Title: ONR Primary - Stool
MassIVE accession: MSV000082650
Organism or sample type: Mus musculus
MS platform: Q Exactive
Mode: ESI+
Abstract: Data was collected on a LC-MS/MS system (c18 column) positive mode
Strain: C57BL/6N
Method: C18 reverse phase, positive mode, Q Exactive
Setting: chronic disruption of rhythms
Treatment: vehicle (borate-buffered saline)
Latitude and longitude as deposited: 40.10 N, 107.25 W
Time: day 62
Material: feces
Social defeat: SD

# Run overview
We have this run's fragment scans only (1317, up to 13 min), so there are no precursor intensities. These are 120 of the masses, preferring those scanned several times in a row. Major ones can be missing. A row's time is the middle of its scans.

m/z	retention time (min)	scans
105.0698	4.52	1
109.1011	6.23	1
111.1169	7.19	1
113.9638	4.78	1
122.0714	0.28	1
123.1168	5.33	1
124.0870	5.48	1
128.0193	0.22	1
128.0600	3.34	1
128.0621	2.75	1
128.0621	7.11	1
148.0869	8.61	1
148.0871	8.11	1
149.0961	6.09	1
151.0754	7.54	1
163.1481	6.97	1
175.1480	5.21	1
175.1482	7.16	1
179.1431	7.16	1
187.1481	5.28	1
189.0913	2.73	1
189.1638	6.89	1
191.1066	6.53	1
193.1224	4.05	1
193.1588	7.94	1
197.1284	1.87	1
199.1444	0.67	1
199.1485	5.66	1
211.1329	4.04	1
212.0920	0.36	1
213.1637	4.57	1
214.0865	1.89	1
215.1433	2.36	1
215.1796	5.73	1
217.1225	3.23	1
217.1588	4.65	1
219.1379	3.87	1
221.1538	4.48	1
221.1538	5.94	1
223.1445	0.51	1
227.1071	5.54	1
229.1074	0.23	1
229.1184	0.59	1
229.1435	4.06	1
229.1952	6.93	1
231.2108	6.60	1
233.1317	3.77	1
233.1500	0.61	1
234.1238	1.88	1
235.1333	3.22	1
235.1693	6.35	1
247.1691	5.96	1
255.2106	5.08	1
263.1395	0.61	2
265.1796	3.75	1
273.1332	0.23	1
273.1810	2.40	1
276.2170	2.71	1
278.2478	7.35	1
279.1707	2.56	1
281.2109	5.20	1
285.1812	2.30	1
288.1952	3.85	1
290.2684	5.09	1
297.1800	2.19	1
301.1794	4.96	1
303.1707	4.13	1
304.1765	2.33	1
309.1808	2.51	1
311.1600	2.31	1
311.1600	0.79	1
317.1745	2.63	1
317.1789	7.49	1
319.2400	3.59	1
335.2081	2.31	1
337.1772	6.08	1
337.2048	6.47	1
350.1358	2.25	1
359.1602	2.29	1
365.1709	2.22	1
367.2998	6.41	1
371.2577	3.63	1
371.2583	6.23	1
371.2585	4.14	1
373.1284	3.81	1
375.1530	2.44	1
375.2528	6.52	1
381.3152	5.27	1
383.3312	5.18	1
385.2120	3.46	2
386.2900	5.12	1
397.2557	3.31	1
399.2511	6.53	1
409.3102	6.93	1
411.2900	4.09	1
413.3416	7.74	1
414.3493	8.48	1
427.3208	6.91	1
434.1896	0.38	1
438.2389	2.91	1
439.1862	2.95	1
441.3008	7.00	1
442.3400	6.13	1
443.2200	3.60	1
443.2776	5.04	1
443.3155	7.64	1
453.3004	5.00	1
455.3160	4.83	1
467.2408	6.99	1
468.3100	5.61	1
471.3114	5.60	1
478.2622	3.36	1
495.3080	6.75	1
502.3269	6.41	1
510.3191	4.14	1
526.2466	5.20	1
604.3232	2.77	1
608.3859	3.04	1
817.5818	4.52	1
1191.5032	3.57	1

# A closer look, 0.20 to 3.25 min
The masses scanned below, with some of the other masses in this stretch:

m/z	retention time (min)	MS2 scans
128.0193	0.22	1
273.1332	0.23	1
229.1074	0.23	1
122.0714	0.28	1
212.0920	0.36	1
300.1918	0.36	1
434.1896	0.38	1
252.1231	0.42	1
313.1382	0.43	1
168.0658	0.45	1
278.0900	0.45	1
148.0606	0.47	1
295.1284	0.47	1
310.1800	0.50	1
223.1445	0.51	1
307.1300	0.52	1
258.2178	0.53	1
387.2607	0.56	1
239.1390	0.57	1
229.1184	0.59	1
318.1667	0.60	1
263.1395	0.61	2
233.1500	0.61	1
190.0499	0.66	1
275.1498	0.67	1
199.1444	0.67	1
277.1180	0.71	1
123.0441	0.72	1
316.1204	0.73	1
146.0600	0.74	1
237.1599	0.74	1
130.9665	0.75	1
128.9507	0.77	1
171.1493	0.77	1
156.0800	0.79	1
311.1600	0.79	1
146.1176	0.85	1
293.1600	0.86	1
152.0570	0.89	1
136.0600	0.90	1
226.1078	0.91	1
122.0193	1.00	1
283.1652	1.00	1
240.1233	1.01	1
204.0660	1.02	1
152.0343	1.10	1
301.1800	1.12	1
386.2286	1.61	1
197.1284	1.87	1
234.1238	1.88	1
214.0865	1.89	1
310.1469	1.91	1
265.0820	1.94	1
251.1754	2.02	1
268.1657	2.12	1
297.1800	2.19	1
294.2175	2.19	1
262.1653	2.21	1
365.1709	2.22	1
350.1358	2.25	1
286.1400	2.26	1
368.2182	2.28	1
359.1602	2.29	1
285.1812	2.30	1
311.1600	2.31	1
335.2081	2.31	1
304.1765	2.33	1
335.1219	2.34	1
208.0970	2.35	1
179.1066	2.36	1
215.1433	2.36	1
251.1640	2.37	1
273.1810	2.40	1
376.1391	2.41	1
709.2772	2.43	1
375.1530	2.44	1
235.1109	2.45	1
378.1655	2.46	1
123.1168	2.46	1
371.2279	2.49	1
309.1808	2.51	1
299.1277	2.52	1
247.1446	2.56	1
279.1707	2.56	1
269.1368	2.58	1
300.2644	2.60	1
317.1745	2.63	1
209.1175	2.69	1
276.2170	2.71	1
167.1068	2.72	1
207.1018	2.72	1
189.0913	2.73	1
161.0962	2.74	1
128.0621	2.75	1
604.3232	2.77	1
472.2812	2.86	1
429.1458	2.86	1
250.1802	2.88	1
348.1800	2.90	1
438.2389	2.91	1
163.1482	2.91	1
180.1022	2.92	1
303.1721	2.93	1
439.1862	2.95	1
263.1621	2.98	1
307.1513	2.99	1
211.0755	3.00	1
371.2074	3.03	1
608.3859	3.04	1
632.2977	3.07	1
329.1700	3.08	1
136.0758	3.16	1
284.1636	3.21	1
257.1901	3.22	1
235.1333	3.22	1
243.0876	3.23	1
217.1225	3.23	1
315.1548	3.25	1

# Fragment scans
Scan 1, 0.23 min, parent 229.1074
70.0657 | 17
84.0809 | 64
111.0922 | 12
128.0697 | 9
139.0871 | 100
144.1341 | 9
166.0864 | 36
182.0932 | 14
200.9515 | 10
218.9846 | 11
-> Fragments with one fitting formula: 139.0871 C7H11N2O+, 111.0922 C6H11N2+, 84.0809 C5H10N+, 70.0657 C4H8N+. Possible markers: 84.0809 (lysine or pipecolate immonium), 70.0657 (proline immonium).

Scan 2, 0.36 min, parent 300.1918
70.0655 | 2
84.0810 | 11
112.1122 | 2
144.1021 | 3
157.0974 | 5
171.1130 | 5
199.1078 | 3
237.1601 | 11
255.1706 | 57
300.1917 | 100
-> Tentative composition C14H26N3O4+. (p = 0.65).
Assigned peaks: 300.1917: C14H26N3O4+ precursor; 255.1706: C13H23N2O3+ (loss of CH3NO); 237.1601: C13H21N2O2+ (loss of CH5NO2); 199.1078: C9H15N2O3+ (loss of C5H11NO); 171.1130: C8H15N2O2+ (loss of C6H11NO2); 157.0974: C7H13N2O2+ (loss of C7H13NO2); 144.1021: C7H14NO2+ (loss of C7H12N2O2); 84.0810: C5H10N+

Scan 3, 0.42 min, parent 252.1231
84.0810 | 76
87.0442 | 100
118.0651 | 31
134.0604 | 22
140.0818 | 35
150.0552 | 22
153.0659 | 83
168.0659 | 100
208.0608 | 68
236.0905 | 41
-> The ion is C13H18NO4+. (p = 0.92).
Assigned peaks: 208.0608: C10H10NO4+ (loss of C3H8); 168.0659: C8H10NO3+ (loss of C5H8O); 150.0552: C8H8NO2+ (loss of C5H10O2); 134.0604: C8H8NO+ (loss of C5H10O3); 118.0651: C8H8N+ (loss of C5H10O4); 87.0442: C4H7O2+ (loss of C9H11NO2); 84.0810: C5H10N+ (loss of C8H8O4)

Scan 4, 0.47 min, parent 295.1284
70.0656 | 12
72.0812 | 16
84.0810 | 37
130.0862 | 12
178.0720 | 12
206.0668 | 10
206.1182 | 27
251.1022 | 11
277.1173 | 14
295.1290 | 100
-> Ion C14H19N2O5+, likely [M+H]+ of C14H18N2O5; structure open. (p = 0.79).
Assigned peaks: 295.1290: C14H19N2O5+ precursor; 277.1173: C14H17N2O4+ (loss of H2O); 251.1022: C12H15N2O4+ (loss of C2H4O); 206.1182: C12H16NO2+ (loss of C2H3NO3); 178.0720: C6H12NO5+ (loss of C8H7N); 130.0862: C6H12NO2+ (loss of C8H7NO3); 84.0810: C5H10N+; 72.0812: C4H10N+; 70.0656: C4H8N+

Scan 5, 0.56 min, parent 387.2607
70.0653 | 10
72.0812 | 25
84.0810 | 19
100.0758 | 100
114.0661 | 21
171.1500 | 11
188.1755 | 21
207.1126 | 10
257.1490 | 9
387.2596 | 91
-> Ion C18H35N4O5+, likely [M+H]+ of C18H34N4O5; structure open. (p = 0.95). Class: Carboxylic acids and derivatives.
Assigned peaks: 387.2596: C18H35N4O5+ precursor; 257.1490: C12H21N2O4+ (loss of C6H14N2O); 207.1126: C11H15N2O2+; 188.1755: C9H22N3O+ (loss of C9H13NO4); 171.1500: C9H19N2O+; 114.0661: C4H8N3O+; 100.0758: C5H10NO+; 84.0810: C5H10N+; 72.0812: C4H10N+; 70.0653: C4H8N+

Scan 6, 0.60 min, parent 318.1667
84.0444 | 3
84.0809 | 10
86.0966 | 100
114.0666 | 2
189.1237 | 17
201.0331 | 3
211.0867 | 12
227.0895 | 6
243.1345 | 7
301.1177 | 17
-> Ion C13H24N3O6+, likely [M+H]+ of C13H23N3O6; structure open. (p = 0.94).
Assigned peaks: 243.1345: C11H19N2O4+ (loss of C2H5NO2); 189.1237: C8H17N2O3+ (loss of C5H7NO3); 86.0966: C5H12N+; 84.0809: C5H10N+
Chance of each structure for C13H23N3O6 [M+H]+: gamma-Glu-Leu-Gly, CC(C)CC(NC(=O)CCC(N)C(=O)O)C(=O)NCC(=O)O 17%; something else 83%

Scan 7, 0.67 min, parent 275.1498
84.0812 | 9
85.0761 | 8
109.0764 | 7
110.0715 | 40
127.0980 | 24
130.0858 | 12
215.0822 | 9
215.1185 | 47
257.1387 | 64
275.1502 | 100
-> The ion is C14H19N4O2+. (p = 0.97).
Assigned peaks: 275.1502: C14H19N4O2+ precursor; 215.1185: C13H15N2O+ (loss of CH4N2O); 215.0822: C12H11N2O2+ (loss of C2H8N2); 130.0858: C6H12NO2+ (loss of C8H7N3); 127.0980: C5H11N4+ (loss of C9H8O2); 110.0715: C5H8N3+ (loss of C9H11NO2); 109.0764: C6H9N2+ (loss of C8H10N2O2); 85.0761: C4H9N2+ (loss of C10H10N2O2); 84.0812: C5H10N+ (loss of C9H9N3O2)

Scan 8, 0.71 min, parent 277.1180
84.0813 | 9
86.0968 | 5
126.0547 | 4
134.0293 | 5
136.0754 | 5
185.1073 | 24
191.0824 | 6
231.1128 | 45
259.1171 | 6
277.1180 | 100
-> Ion C14H17N2O4+, likely [M+H]+ of C14H16N2O4; structure open. (p = 0.85).
Assigned peaks: 277.1180: C14H17N2O4+ precursor; 231.1128: C13H15N2O2+ (loss of CH2O2); 191.0824: C10H11N2O2+ (loss of C4H6O2); 185.1073: C12H13N2+ (loss of C2H4O4); 136.0754: C8H10NO+ (loss of C6H7NO3); 126.0547: C6H8NO2+ (loss of C8H9NO2); 86.0968: C5H12N+ (loss of C9H5NO4); 84.0813: C5H10N+ (loss of C9H7NO4)

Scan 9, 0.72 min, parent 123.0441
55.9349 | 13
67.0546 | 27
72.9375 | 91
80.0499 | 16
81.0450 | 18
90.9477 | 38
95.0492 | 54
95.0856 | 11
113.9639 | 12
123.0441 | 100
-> Ion C7H7O2+, likely [M+H]+ of C7H6O2; structure open.

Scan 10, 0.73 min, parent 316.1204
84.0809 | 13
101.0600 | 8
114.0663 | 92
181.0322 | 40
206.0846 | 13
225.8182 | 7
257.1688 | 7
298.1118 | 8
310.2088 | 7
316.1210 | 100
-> Fragments with one fitting formula: 114.0663 C4H8N3O+, 101.0600 C5H9O2+, 84.0809 C5H10N+.

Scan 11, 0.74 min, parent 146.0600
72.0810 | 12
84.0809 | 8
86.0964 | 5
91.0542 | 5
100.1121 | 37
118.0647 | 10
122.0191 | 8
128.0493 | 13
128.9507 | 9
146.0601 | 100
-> The ion is C9H8NO+.

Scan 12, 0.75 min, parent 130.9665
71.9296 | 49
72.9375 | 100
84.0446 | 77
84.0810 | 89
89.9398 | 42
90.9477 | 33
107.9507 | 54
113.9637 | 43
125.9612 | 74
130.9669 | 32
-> Likely inorganic or metal-containing ion. (p = 0.80)

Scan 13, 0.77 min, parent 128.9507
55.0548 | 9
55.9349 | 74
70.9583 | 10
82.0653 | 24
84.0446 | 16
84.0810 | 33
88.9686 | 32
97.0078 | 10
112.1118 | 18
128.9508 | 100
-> Likely inorganic or metal-containing ion. (p = 0.80)

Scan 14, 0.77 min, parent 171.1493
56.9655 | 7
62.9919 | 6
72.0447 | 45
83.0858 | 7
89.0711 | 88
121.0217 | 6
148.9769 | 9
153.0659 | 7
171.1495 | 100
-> Ion C9H19N2O+, likely [M+H]+ of C9H18N2O; structure open. (p = 0.89).
Assigned peaks: 171.1495: C9H19N2O+ precursor; 89.0711: C3H9N2O+ (loss of C6H10); 83.0858: C6H11+ (loss of C3H8N2O); 72.0447: C3H6NO+ (loss of C6H13N)
Chance of each structure for C9H18N2O [M+H]+: 3-Cyclohexyl-1,1-dimethylurea, CN(C)C(=O)NC1CCCCC1 27%; something else 73%

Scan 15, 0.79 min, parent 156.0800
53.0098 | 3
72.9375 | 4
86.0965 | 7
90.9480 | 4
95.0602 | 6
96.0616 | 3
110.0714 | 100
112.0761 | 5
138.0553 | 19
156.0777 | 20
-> Unknown.

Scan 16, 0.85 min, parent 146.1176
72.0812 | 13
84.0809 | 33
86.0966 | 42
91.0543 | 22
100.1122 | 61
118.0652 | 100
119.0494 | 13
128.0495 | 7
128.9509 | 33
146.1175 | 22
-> The ion is C7H16NO2+.

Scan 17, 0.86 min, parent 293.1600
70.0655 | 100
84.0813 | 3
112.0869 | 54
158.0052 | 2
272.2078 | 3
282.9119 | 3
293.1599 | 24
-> Tentative composition C14H21N4O3+. (p = 0.58).
Assigned peaks: 293.1599: C14H21N4O3+ precursor; 112.0869: C5H10N3+ (loss of C9H11NO3); 70.0655: C4H8N+

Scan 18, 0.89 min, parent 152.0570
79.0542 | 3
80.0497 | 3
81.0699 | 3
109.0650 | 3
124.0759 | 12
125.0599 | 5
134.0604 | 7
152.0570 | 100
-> Fragments with one fitting formula: 80.0497 C5H6N+, 79.0542 C6H7+.

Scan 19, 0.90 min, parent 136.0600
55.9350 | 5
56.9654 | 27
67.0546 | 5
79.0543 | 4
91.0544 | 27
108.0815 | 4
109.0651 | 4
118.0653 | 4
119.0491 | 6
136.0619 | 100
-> Fragments with one fitting formula: 67.0546 C5H7+.

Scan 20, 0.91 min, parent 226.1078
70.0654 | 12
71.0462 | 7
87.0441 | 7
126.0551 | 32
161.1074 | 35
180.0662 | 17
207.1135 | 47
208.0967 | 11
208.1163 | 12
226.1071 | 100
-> The ion is C11H16NO4+. This scan alone may not settle the call.

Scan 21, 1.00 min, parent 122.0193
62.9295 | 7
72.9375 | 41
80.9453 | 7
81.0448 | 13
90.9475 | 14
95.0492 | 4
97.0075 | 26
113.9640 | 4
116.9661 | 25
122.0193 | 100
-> Not annotated.

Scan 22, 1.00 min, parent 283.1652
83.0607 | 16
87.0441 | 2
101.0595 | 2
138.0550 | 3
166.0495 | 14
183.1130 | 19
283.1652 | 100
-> Tentative composition C14H23N2O4+. Another ion of the same compound would help confirm this. (p = 0.80).
Assigned peaks: 283.1652: C14H23N2O4+ precursor; 183.1130: C9H15N2O2+ (loss of C5H8O2); 166.0495: C8H8NO3+ (loss of C6H15NO); 138.0550: C7H8NO2+ (loss of C7H15NO2); 101.0595: C5H9O2+ (loss of C9H14N2O2); 87.0441: C4H7O2+ (loss of C10H16N2O2); 83.0607: C4H7N2+

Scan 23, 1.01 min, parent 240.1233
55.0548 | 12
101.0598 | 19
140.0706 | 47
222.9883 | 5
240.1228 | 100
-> Ion C12H18NO4+, likely [M+H]+ of C12H17NO4; structure open. This scan alone may not settle the call. (p = 0.74).
Assigned peaks: 240.1228: C12H18NO4+ precursor; 140.0706: C7H10NO2+ (loss of C5H8O2); 101.0598: C5H9O2+ (loss of C7H9NO2); 55.0548: C4H7+ (loss of C8H11NO4)

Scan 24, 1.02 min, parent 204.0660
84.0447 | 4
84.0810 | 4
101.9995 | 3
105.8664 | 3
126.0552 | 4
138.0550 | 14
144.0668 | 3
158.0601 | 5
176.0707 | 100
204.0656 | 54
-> Ion C11H10NO3+, likely [M+H]+ of C11H9NO3; structure open. (p = 0.95). Class: Quinolines and derivatives.
Assigned peaks: 204.0656: C11H10NO3+ precursor; 176.0707: C10H10NO2+ (loss of CO); 158.0601: C10H8NO+ (loss of CH2O2); 138.0550: C7H8NO2+ (loss of C4H2O)

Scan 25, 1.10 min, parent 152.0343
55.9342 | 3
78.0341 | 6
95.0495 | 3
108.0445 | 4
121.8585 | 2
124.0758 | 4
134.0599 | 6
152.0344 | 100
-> Ion C7H6NO3+, likely [M+H]+ of C7H5NO3; structure open.

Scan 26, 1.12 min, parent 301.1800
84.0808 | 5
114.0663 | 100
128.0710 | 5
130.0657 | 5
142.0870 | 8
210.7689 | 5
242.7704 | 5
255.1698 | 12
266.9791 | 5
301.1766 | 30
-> Fragments with one fitting formula: 114.0663 C4H8N3O+, 84.0808 C5H10N+.

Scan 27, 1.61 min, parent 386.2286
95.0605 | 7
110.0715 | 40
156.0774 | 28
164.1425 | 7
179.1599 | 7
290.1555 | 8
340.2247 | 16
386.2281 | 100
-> Tentative composition C18H32N3O6+. (p = 0.62).
Assigned peaks: 386.2281: C18H32N3O6+ precursor; 340.2247: C17H30N3O4+ (loss of CH2O2); 156.0774: C6H10N3O2+; 110.0715: C5H8N3+; 95.0605: C5H7N2+

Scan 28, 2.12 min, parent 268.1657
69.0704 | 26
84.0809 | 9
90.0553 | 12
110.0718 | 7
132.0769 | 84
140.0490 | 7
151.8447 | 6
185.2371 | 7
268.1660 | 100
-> C13H22N3O3+ fits the precursor's mass; [M+H]+ of C13H21N3O3. Structure not assigned.
Assigned peaks: 268.1660: C13H22N3O3+ precursor; 140.0490: C10H6N+; 132.0769: C4H10N3O2+ (loss of C9H12O); 110.0718: C5H8N3+ (loss of C8H14O3); 90.0553: C3H8NO2+ (loss of C10H14N2O); 84.0809: C5H10N+ (loss of C8H12N2O3); 69.0704: C5H9+ (loss of C8H13N3O3)

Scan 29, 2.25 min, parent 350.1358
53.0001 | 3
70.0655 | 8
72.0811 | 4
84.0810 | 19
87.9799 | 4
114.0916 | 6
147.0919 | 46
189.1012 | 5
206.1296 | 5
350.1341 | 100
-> Formula candidates: C16H20N3O6+, score 0.11. Fragments with one fitting formula: 147.0919 C9H11N2+, 114.0916 C6H12NO+, 84.0810 C5H10N+, 72.0811 C4H10N+, 70.0655 C4H8N+. Possible markers: 84.0810 (lysine or pipecolate immonium), 70.0655 (proline immonium).

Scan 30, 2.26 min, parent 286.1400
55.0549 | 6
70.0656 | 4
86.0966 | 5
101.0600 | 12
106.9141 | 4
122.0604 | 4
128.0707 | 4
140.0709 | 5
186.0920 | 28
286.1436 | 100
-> Formula candidates: C12H20N3O5+, score 0.28. Fragments with one fitting formula: 140.0709 C7H10NO2+, 128.0707 C6H10NO2+, 122.0604 C7H8NO+, 101.0600 C5H9O2+, 86.0966 C5H12N+, 70.0656 C4H8N+, 55.0549 C4H7+. Possible markers: 86.0966 (leucine or isoleucine immonium).

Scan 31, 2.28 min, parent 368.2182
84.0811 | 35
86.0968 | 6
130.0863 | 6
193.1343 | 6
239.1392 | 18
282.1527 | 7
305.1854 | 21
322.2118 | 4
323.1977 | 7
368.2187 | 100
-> Level 4: C18H29N3O5 | [M+H]+.
Assigned peaks: 368.2187: C18H30N3O5+ precursor; 323.1977: C17H27N2O4+ (loss of CH3NO); 322.2118: C17H28N3O3+ (loss of CH2O2); 305.1854: C17H25N2O3+ (loss of CH5NO2); 239.1392: C12H19N2O3+ (loss of C6H11NO2); 193.1343: C11H17N2O+ (loss of C7H13NO4); 130.0863: C6H12NO2+; 86.0968: C5H12N+; 84.0811: C5H10N+

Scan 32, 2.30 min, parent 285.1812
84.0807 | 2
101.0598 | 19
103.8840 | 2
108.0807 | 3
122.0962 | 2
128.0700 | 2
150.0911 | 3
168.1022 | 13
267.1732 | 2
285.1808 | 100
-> Tentative composition C14H25N2O4+. (p = 0.58).
Assigned peaks: 285.1808: C14H25N2O4+ precursor; 168.1022: C9H14NO2+ (loss of C5H11NO2); 150.0911: C9H12NO+ (loss of C5H13NO3); 128.0700: C6H10NO2+ (loss of C8H15NO2); 122.0962: C8H12N+ (loss of C6H13NO4); 108.0807: C7H10N+ (loss of C7H15NO4); 101.0598: C5H9O2+ (loss of C9H16N2O2); 84.0807: C5H10N+
Chance of each structure for C14H24N2O4 [M+H]+: O=C(O)CCCCN=CCCC=NCCCCC(=O)O (in silico) 13%; something else 87%

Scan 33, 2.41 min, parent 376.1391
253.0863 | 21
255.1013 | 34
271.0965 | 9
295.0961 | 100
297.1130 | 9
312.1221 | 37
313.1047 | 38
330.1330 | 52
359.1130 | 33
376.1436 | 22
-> The ion is C19H22NO7+. (p = 0.98).
Assigned peaks: 376.1436: C19H22NO7+ precursor; 359.1130: C19H19O7+ (loss of NH3); 330.1330: C18H20NO5+ (loss of CH2O2); 312.1221: C18H18NO4+ (loss of CH2O2 + H2O); 297.1130: C18H17O4+ (loss of CH5NO3); 295.0961: C18H15O4+; 271.0965: C16H15O4+ (loss of C3H7NO3); 255.1013: C16H15O3+ (loss of C3H7NO4); 253.0863: C16H13O3+ (loss of C3H9NO4)

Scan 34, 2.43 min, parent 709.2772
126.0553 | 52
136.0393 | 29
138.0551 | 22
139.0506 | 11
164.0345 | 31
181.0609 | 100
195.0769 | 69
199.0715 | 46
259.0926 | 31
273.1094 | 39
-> Formula candidates: C28H45N4O17+, score 0.27. Fragments with one fitting formula: 139.0506 C6H7N2O2+, 138.0551 C7H8NO2+, 126.0553 C6H8NO2+.

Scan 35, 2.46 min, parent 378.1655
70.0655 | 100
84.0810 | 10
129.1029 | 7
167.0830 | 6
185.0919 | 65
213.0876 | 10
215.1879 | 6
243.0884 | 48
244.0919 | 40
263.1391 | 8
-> Tentative composition C18H24N3O6+. (p = 0.56).
Assigned peaks: 263.1391: C14H19N2O3+ (loss of C4H5NO3); 243.0884: C14H13NO3+•; 213.0876: C9H13N2O4+ (loss of C9H11NO2); 185.0919: C8H13N2O3+ (loss of C10H11NO3); 129.1029: C6H13N2O+; 84.0810: C5H10N+; 70.0655: C4H8N+

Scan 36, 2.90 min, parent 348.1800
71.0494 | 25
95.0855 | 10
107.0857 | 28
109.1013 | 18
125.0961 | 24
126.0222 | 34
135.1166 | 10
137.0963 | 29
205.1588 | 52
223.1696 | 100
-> Tentative composition C19H26NO5+. The call may need more than this one scan. (p = 0.50).
Assigned peaks: 223.1696: C14H23O2+ (loss of C5H3NO3); 205.1588: C14H21O+ (loss of C5H5NO4); 137.0963: C9H13O+; 135.1166: C10H15+; 125.0961: C8H13O+; 109.1013: C8H13+; 107.0857: C8H11+; 95.0855: C7H11+; 71.0494: C4H7O+

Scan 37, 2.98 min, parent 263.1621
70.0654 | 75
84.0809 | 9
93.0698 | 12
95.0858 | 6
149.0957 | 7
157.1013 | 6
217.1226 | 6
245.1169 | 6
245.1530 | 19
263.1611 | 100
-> Neutral losses: H2O to 245.1530. Fragments with one fitting formula: 95.0858 C7H11+, 93.0698 C7H9+, 84.0809 C5H10N+, 70.0654 C4H8N+. Possible markers: 70.0654 (proline immonium).

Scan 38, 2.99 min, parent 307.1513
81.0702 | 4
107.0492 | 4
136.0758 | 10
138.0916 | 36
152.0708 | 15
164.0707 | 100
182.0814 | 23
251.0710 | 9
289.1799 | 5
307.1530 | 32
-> Tentative composition C15H24NaO5+. This scan alone may not settle the call. Some main peaks are unassigned, so the spectrum may be mixed.

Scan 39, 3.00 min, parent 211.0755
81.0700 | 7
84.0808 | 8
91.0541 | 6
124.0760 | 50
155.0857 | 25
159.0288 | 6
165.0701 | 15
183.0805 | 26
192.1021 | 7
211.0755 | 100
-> Neutral losses: CO to 183.0805, CH2O2 to 165.0701. Fragments with one fitting formula: 155.0857 C12H11+, 91.0541 C7H7+, 84.0808 C5H10N+. Possible markers: 84.0808 (lysine or pipecolate immonium).

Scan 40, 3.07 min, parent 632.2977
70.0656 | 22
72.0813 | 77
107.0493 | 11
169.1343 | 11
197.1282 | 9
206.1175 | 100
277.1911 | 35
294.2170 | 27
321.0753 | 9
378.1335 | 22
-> Fragments with one fitting formula: 169.1343 C9H17N2O+, 107.0493 C7H7O+, 72.0813 C4H10N+, 70.0656 C4H8N+. Possible markers: 70.0656 (proline immonium).

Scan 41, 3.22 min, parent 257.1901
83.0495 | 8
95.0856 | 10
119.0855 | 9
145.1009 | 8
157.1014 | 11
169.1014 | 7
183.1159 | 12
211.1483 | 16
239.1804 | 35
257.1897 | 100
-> [M+H-H2O]+ of C18H26O2, probably Nandrolone, CC12CCC3C4CCC(=O)C=C4CCC3C1CCC2O. (p = 0.80). Class: Steroids and steroid derivatives.
Assigned peaks: 257.1897: C18H25O+ precursor; 239.1804: C18H23+ (loss of H2O); 211.1483: C16H19+ (loss of C2H6O); 169.1014: C13H13+ (loss of C5H12O); 157.1014: C12H13+ (loss of C6H12O); 145.1009: C11H13+ (loss of C7H12O); 119.0855: C9H11+ (loss of C9H14O); 95.0856: C7H11+ (loss of C11H14O); 83.0495: C5H7O+ (loss of C13H18)
Chance of each structure: Nandrolone, CC12CCC3C4CCC(=O)C=C4CCC3C1CCC2O as [M+H-H2O]+ 80%; CC12CCC3C(C=C4C=CCCC43C)C1CCC2=O as [M+H]+ 3%; something else 17%

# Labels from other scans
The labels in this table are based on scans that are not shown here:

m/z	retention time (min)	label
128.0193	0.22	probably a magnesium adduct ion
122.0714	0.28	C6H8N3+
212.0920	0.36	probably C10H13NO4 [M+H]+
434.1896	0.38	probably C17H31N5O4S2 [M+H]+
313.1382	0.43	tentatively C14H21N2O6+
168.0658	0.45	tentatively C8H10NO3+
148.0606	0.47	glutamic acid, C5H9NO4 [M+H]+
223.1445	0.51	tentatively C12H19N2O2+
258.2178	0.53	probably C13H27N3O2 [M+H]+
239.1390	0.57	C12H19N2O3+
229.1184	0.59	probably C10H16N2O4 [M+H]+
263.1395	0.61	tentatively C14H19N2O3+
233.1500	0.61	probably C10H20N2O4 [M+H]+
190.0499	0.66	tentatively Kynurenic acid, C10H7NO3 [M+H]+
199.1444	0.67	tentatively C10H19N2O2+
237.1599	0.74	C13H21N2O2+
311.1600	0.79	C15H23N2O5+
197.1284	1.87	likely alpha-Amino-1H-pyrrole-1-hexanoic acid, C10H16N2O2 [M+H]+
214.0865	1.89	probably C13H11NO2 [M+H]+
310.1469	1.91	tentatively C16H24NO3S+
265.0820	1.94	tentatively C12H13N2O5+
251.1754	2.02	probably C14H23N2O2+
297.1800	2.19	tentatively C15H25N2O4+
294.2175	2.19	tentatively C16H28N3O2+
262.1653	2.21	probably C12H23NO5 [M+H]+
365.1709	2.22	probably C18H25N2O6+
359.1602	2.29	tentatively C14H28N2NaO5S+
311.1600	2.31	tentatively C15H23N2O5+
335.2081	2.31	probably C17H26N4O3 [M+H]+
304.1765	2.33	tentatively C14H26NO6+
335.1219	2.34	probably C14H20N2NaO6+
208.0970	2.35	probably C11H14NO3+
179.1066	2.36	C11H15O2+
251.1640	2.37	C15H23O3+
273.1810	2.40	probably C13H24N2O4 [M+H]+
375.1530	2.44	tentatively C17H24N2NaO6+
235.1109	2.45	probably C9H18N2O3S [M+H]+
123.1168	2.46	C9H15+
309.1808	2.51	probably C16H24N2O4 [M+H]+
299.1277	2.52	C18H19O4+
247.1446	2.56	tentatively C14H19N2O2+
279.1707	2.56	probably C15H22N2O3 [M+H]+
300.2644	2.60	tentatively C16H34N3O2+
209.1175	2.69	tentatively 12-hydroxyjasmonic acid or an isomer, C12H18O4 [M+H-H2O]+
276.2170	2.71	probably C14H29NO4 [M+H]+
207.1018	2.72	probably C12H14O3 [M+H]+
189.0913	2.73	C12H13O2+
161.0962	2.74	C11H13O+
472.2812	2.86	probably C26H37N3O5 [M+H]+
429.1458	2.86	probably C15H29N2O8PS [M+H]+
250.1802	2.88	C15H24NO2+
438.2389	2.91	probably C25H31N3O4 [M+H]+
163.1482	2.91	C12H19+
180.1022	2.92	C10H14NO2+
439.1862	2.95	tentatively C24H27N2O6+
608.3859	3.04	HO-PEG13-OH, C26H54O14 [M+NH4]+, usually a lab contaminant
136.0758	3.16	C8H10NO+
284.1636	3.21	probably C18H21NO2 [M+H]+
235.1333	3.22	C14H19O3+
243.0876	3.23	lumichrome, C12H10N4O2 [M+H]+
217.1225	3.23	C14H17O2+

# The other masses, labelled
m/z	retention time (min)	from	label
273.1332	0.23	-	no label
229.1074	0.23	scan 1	no label
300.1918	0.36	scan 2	tentatively C14H26N3O4+
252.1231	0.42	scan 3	C13H18NO4+
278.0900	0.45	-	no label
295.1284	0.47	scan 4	probably C14H18N2O5 [M+H]+
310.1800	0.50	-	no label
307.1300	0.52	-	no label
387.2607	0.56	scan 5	probably C18H34N4O5 [M+H]+
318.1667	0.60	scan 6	probably C13H23N3O6 [M+H]+
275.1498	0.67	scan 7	C14H19N4O2+
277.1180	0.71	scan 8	probably C14H16N2O4 [M+H]+
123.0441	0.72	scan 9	probably C7H6O2 [M+H]+
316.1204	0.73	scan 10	no label
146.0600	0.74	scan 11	probably C9H8NO+
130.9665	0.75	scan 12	probably an inorganic or metal-containing ion
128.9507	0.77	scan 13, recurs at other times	probably an inorganic or metal-containing ion (perhaps background, or a peak's tail)
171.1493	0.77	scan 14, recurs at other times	probably C9H18N2O [M+H]+ (perhaps background, or a peak's tail)
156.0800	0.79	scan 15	no label
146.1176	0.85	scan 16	probably C7H16NO2+
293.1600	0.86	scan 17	tentatively C14H21N4O3+
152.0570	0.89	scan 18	no label
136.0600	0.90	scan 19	no label
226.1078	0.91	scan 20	probably C11H16NO4+
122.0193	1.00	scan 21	no label
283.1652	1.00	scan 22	tentatively C14H23N2O4+
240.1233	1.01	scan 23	probably C12H17NO4 [M+H]+
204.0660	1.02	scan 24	probably C11H9NO3 [M+H]+
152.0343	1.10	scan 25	probably C7H5NO3 [M+H]+
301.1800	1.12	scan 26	no label
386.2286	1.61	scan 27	tentatively C18H32N3O6+
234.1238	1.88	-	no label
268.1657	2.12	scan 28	probably C13H21N3O3 [M+H]+
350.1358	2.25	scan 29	no label
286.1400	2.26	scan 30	no label
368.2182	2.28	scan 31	probably C18H29N3O5 [M+H]+
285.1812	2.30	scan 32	tentatively C14H25N2O4+
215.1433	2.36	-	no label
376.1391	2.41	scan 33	C19H22NO7+
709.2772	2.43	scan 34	no label
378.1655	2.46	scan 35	tentatively C18H24N3O6+
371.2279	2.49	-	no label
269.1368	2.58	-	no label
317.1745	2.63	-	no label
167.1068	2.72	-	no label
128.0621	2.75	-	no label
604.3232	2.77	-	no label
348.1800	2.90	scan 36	tentatively C19H26NO5+
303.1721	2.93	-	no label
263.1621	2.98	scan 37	no label
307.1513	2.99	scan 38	tentatively C15H24NaO5+ (the spectrum may be mixed)
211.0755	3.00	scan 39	no label
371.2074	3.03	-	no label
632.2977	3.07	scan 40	no label
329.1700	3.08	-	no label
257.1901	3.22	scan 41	likely Nandrolone, C18H26O2 [M+H-H2O]+
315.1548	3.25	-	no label